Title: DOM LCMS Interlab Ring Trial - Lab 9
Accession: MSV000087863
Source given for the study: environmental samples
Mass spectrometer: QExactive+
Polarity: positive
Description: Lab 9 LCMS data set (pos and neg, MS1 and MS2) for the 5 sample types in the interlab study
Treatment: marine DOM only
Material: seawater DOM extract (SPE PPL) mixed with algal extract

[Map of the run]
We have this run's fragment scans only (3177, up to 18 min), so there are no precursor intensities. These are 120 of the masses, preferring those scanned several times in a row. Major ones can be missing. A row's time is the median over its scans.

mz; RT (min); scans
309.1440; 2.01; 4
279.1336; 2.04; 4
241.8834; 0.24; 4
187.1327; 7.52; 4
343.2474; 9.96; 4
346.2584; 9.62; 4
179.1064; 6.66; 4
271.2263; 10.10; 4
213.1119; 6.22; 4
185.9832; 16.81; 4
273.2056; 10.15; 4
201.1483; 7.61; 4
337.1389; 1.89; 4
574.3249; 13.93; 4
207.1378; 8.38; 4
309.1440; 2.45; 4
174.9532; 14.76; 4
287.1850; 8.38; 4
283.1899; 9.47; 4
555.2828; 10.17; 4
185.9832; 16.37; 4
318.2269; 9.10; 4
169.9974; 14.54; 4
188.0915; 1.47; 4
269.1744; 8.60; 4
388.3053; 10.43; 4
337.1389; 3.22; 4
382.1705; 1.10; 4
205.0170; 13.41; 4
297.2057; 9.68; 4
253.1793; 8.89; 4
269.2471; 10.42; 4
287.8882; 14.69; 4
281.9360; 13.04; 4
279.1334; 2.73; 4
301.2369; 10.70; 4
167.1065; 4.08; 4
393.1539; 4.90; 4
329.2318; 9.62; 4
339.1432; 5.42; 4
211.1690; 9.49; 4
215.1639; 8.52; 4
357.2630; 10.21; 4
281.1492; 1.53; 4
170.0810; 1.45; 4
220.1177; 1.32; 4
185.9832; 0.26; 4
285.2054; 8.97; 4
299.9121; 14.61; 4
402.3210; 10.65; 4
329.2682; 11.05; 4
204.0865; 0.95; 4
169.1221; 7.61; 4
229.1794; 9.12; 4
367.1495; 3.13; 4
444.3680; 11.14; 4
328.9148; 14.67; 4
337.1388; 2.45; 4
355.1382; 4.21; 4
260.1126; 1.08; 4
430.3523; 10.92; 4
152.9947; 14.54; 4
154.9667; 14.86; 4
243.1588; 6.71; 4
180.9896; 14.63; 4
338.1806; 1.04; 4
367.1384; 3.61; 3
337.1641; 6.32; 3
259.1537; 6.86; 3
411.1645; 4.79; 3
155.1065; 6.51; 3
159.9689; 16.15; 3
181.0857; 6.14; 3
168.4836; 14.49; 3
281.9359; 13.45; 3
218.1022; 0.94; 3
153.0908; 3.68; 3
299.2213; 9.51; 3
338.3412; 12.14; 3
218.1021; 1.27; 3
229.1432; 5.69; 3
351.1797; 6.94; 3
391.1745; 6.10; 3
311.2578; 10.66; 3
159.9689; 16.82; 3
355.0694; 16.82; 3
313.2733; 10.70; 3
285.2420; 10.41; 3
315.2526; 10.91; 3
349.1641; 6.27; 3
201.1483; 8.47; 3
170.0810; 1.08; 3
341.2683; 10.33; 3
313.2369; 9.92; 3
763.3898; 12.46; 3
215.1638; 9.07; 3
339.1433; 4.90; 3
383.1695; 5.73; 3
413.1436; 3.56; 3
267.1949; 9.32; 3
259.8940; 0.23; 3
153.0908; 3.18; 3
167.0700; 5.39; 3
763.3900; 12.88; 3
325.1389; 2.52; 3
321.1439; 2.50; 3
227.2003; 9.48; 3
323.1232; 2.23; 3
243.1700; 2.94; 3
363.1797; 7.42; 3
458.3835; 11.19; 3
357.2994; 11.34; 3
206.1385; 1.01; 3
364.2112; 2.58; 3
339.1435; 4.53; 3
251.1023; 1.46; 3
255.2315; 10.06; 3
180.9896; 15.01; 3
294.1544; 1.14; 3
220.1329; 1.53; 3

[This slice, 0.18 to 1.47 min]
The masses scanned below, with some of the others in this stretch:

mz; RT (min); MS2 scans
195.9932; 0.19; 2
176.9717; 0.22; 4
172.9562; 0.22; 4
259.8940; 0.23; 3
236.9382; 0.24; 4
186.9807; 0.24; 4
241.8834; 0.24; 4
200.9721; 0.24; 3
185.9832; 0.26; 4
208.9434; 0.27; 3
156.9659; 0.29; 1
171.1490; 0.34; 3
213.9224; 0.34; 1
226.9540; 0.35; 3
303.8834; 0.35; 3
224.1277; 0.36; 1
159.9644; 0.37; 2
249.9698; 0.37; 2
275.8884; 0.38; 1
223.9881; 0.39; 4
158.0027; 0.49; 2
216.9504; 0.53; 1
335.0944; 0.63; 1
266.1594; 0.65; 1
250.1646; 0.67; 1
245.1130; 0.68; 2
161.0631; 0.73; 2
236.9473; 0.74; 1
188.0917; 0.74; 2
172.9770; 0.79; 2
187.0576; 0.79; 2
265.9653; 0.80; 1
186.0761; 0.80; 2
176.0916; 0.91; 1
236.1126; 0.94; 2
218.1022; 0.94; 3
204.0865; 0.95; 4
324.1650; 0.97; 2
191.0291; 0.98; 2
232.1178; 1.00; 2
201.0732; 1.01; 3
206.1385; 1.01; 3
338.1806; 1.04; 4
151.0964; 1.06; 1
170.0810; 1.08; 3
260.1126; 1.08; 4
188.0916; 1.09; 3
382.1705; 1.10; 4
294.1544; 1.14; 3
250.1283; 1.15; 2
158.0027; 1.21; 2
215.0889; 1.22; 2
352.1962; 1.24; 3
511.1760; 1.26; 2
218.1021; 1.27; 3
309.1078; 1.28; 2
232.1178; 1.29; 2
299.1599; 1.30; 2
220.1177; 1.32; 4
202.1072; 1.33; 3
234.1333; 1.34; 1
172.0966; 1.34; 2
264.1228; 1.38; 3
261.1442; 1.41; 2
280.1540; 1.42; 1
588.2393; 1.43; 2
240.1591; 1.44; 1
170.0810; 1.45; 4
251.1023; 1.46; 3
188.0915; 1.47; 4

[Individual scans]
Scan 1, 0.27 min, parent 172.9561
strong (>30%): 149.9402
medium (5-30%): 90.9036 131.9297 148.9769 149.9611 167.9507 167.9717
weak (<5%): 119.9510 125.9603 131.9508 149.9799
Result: Reads as inorganic or metal-containing ion. (p = 0.80)

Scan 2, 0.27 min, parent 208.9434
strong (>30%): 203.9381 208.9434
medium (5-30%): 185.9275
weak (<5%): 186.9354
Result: Reads as inorganic or metal-containing ion. (p = 0.80)

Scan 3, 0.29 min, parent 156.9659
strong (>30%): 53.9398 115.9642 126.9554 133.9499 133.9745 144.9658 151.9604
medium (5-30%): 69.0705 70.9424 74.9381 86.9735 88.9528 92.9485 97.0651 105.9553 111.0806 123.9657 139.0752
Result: Reads as inorganic or metal-containing ion. (p = 0.80)

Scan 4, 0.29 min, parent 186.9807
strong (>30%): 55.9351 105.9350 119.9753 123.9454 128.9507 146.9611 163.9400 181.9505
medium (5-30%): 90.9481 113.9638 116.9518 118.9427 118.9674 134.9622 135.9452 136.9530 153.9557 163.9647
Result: Reads as inorganic or metal-containing ion. (p = 0.80)

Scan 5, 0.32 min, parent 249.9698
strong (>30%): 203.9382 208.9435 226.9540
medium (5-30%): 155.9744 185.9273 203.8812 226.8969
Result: Reads as inorganic or metal-containing ion. (p = 0.80)

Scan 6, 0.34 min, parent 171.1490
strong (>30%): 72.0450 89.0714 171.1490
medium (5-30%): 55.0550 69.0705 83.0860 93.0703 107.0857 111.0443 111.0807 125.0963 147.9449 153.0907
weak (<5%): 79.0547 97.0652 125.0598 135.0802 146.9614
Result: Ion C9H19N2O+, likely [M+H]+ of C9H18N2O; structure open. This scan alone may not settle the call. (p = 0.90).
Peak assignments: m/z 55.0550 C4H7+; m/z 69.0705 C5H9+; m/z 72.0450 C3H6NO+; m/z 79.0547 C6H7+; m/z 83.0860 C6H11+; m/z 89.0714 C3H9N2O+; m/z 93.0703 C7H9+; m/z 97.0652 C6H9O+; m/z 107.0857 C8H11+; m/z 111.0807 C7H11O+; m/z 125.0963 C8H13O+; m/z 171.1490 precursor

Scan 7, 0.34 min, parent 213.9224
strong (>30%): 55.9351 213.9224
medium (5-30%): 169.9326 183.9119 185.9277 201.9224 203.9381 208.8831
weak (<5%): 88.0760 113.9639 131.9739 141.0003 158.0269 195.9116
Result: Reads as inorganic or metal-containing ion. (p = 0.80)

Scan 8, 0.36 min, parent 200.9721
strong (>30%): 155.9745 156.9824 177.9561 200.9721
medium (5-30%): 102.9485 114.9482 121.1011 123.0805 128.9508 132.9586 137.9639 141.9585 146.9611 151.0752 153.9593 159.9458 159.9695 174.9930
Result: Reads as inorganic or metal-containing ion. (p = 0.80)

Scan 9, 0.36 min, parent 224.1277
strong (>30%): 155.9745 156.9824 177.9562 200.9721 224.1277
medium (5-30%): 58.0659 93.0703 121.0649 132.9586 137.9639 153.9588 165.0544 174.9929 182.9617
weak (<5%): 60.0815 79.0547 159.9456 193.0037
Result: Ion formula probably C12H18NO3+. Some main peaks are unassigned, so the spectrum may be mixed.

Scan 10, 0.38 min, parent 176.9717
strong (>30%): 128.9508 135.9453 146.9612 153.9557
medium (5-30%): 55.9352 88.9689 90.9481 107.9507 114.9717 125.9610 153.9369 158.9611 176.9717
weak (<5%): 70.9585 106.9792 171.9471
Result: Reads as inorganic or metal-containing ion. (p = 0.80)

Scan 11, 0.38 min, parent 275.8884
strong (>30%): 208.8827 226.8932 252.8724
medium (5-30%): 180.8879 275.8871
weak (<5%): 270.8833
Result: Reads as inorganic or metal-containing ion. (p = 0.80)

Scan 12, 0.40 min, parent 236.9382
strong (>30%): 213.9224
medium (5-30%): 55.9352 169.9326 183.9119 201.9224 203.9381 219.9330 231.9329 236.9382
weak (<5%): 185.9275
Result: Reads as inorganic or metal-containing ion. (p = 0.80)

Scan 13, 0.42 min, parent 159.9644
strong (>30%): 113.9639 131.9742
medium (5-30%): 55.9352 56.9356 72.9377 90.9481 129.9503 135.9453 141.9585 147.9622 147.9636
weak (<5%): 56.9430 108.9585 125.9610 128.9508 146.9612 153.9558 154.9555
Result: Reads as inorganic or metal-containing ion. (p = 0.80)

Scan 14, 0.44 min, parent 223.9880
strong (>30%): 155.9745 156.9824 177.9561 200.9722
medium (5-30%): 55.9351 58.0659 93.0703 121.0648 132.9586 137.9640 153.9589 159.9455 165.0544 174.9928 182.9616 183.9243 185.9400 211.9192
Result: Reads as inorganic or metal-containing ion. (p = 0.80)

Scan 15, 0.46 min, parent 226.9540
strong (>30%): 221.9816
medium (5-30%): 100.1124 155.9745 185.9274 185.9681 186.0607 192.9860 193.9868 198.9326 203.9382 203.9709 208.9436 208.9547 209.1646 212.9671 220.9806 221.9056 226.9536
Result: Reads as salt cluster ion. (p = 0.80)

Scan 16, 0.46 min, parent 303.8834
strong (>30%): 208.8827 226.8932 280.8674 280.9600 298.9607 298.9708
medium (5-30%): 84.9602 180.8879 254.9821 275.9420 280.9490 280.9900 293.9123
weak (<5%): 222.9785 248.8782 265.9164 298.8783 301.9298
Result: Reads as inorganic or metal-containing ion. (p = 0.65)

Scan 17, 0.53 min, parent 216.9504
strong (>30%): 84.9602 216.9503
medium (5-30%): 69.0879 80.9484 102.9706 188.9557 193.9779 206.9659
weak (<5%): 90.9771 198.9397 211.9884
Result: Reads as inorganic or metal-containing ion. (p = 0.80)

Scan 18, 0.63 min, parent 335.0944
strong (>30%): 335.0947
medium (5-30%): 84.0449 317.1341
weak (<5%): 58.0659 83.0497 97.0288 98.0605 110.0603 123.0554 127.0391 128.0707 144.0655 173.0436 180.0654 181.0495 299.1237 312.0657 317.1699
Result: Fragments with one fitting formula: 144.0655 C6H10NO3+, 128.0707 C6H10NO2+, 127.0391 C6H7O3+, 123.0554 C6H7N2O+, 110.0603 C6H8NO+, 98.0605 C5H8NO+, 97.0288 C5H5O2+, 84.0449 C4H6NO+, 83.0497 C5H7O+. Commonly read as 84.0449 (glutamate or glutamine fragment), though other structures fit.

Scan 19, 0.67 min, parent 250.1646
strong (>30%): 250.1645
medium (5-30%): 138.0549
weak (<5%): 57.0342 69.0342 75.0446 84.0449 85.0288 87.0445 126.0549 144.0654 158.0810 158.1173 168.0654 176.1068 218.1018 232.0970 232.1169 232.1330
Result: Ion formula probably C11H24NO5+. The call may need more than this one scan.

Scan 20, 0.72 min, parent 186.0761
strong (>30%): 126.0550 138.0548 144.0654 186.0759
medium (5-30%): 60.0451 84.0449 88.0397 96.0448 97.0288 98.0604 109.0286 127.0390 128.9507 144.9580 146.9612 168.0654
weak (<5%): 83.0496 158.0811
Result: Ion formula C8H12NO4+; adduct and structure open. (p = 1.00).
Peak assignments: m/z 60.0451 C2H6NO+; m/z 83.0496 C5H7O+; m/z 84.0449 C4H6NO+; m/z 88.0397 C3H6NO2+; m/z 96.0448 C5H6NO+; m/z 97.0288 C5H5O2+; m/z 98.0604 C5H8NO+; m/z 109.0286 C6H5O2+; m/z 126.0550 C6H8NO2+; m/z 127.0390 C6H7O3+; m/z 138.0548 C7H8NO2+; m/z 144.0654 C6H10NO3+; m/z 158.0811 C7H12NO3+; m/z 168.0654 C8H10NO3+; m/z 186.0759 precursor

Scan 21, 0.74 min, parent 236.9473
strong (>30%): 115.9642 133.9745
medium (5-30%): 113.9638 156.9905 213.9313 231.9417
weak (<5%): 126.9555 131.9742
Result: Reads as inorganic or metal-containing ion. (p = 0.80)

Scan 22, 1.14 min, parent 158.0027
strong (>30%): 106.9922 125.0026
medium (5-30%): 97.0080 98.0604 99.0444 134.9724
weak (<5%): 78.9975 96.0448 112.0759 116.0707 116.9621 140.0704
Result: Not annotated.

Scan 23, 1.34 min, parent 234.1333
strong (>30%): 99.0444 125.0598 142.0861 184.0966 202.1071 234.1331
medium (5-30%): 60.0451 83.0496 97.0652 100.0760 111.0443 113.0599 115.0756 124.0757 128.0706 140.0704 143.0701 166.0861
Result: [M+H]+ of C10H19NO5; a weak lead is N-(4-hydroxy-2,5-dimethoxy-6-methyloxan-3-yl)acetamide, COC1OC(C)C(OC)C(O)C1NC(C)=O or something close to it. (p = 0.50). Class: Organooxygen compounds.
Peak assignments: m/z 60.0451 C2H6NO+; m/z 83.0496 C5H7O+; m/z 97.0652 C6H9O+; m/z 99.0444 C5H7O2+; m/z 100.0760 C5H10NO+; m/z 111.0443 C6H7O2+; m/z 113.0599 C6H9O2+; m/z 115.0756 C6H11O2+; m/z 124.0757 C7H10NO+; m/z 125.0598 C7H9O2+; m/z 128.0706 C6H10NO2+; m/z 140.0704 C7H10NO2+; m/z 142.0861 C7H12NO2+; m/z 143.0701 C7H11O3+; m/z 166.0861 C9H12NO2+; m/z 184.0966 C9H14NO3+; m/z 202.1071 C9H16NO4+; m/z 234.1331 precursor

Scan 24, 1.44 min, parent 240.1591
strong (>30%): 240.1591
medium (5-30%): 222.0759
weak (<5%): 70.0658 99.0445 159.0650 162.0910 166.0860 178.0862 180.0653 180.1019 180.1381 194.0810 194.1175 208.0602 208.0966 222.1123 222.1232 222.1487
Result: Ion formula probably C13H22NO3+.

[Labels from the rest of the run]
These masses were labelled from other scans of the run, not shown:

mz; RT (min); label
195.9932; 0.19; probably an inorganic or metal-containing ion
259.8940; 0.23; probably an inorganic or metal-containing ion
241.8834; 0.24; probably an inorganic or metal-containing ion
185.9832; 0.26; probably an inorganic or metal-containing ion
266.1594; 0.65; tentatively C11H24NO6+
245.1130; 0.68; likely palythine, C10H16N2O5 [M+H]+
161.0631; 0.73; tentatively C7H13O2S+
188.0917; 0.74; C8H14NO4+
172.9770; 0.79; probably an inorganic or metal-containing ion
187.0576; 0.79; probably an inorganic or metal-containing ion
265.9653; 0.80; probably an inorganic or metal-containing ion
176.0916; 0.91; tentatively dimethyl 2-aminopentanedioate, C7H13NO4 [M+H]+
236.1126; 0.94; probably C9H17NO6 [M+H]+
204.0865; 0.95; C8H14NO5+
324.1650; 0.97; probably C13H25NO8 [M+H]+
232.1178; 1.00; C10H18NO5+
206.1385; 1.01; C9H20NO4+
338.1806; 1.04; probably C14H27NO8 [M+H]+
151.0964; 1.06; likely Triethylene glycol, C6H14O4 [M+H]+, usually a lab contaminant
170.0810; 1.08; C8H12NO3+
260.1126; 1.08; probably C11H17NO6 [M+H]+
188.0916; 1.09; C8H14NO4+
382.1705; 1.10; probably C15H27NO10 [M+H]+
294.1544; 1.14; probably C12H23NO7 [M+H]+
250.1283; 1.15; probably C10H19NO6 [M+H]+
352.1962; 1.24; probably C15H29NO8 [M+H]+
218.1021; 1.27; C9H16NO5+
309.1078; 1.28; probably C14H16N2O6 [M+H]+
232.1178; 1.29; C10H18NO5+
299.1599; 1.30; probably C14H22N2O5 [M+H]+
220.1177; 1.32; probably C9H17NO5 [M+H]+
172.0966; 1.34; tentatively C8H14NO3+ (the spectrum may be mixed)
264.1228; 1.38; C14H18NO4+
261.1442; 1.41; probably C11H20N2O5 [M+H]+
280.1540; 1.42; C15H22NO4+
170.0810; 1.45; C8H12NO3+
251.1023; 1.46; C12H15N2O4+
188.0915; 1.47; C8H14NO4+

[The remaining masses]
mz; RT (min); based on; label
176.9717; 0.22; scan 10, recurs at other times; probably an inorganic or metal-containing ion (perhaps background, or a peak's tail)
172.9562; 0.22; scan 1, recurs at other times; probably an inorganic or metal-containing ion (perhaps background, or a peak's tail)
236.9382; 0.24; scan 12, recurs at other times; probably an inorganic or metal-containing ion (perhaps background, or a peak's tail)
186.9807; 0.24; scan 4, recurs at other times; probably an inorganic or metal-containing ion (perhaps background, or a peak's tail)
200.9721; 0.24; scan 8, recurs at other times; probably an inorganic or metal-containing ion (perhaps background, or a peak's tail)
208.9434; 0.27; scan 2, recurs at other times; probably an inorganic or metal-containing ion (perhaps background, or a peak's tail)
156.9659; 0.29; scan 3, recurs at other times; probably an inorganic or metal-containing ion (perhaps background, or a peak's tail)
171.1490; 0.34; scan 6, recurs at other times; probably C9H18N2O [M+H]+ (perhaps background, or a peak's tail)
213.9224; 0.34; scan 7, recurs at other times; probably an inorganic or metal-containing ion (perhaps background, or a peak's tail)
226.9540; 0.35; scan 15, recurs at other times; probably a salt cluster ion (perhaps background, or a peak's tail)
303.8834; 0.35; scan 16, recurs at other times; probably an inorganic or metal-containing ion (perhaps background, or a peak's tail)
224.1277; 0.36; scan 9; tentatively C12H18NO3+ (the spectrum may be mixed)
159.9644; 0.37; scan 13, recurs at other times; probably an inorganic or metal-containing ion (perhaps background, or a peak's tail)
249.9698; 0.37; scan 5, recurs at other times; probably an inorganic or metal-containing ion (perhaps background, or a peak's tail)
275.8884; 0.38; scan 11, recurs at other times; probably an inorganic or metal-containing ion (perhaps background, or a peak's tail)
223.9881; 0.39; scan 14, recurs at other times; probably an inorganic or metal-containing ion (perhaps background, or a peak's tail)
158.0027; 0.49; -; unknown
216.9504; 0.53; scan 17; probably an inorganic or metal-containing ion
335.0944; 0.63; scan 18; unknown
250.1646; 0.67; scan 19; tentatively C11H24NO5+
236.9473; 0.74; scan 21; probably an inorganic or metal-containing ion
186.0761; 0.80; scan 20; C8H12NO4+
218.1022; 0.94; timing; probably [M+H-H2O]+ of the molecule that gives 236.1126 (C9H17NO6)
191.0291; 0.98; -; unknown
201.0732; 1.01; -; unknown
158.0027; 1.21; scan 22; unknown
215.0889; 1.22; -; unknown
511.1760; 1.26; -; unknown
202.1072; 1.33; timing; probably [M+H-H2O]+ of the molecule that gives 220.1177 (C9H17NO5)
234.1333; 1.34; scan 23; tentatively N-(4-hydroxy-2,5-dimethoxy-6-methyloxan-3-yl)acetamide or an isomer, C10H19NO5 [M+H]+
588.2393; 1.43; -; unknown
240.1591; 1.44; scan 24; tentatively C13H22NO3+

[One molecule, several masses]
- At 0.94 min, 2 masses probably come from one molecule, C9H17NO6: 236.1126 [M+H]+ and 218.1022 [M+H-H2O]+.
- At 1.32 min, 2 masses probably come from one molecule, C9H17NO5: 220.1177 [M+H]+ and 202.1072 [M+H-H2O]+.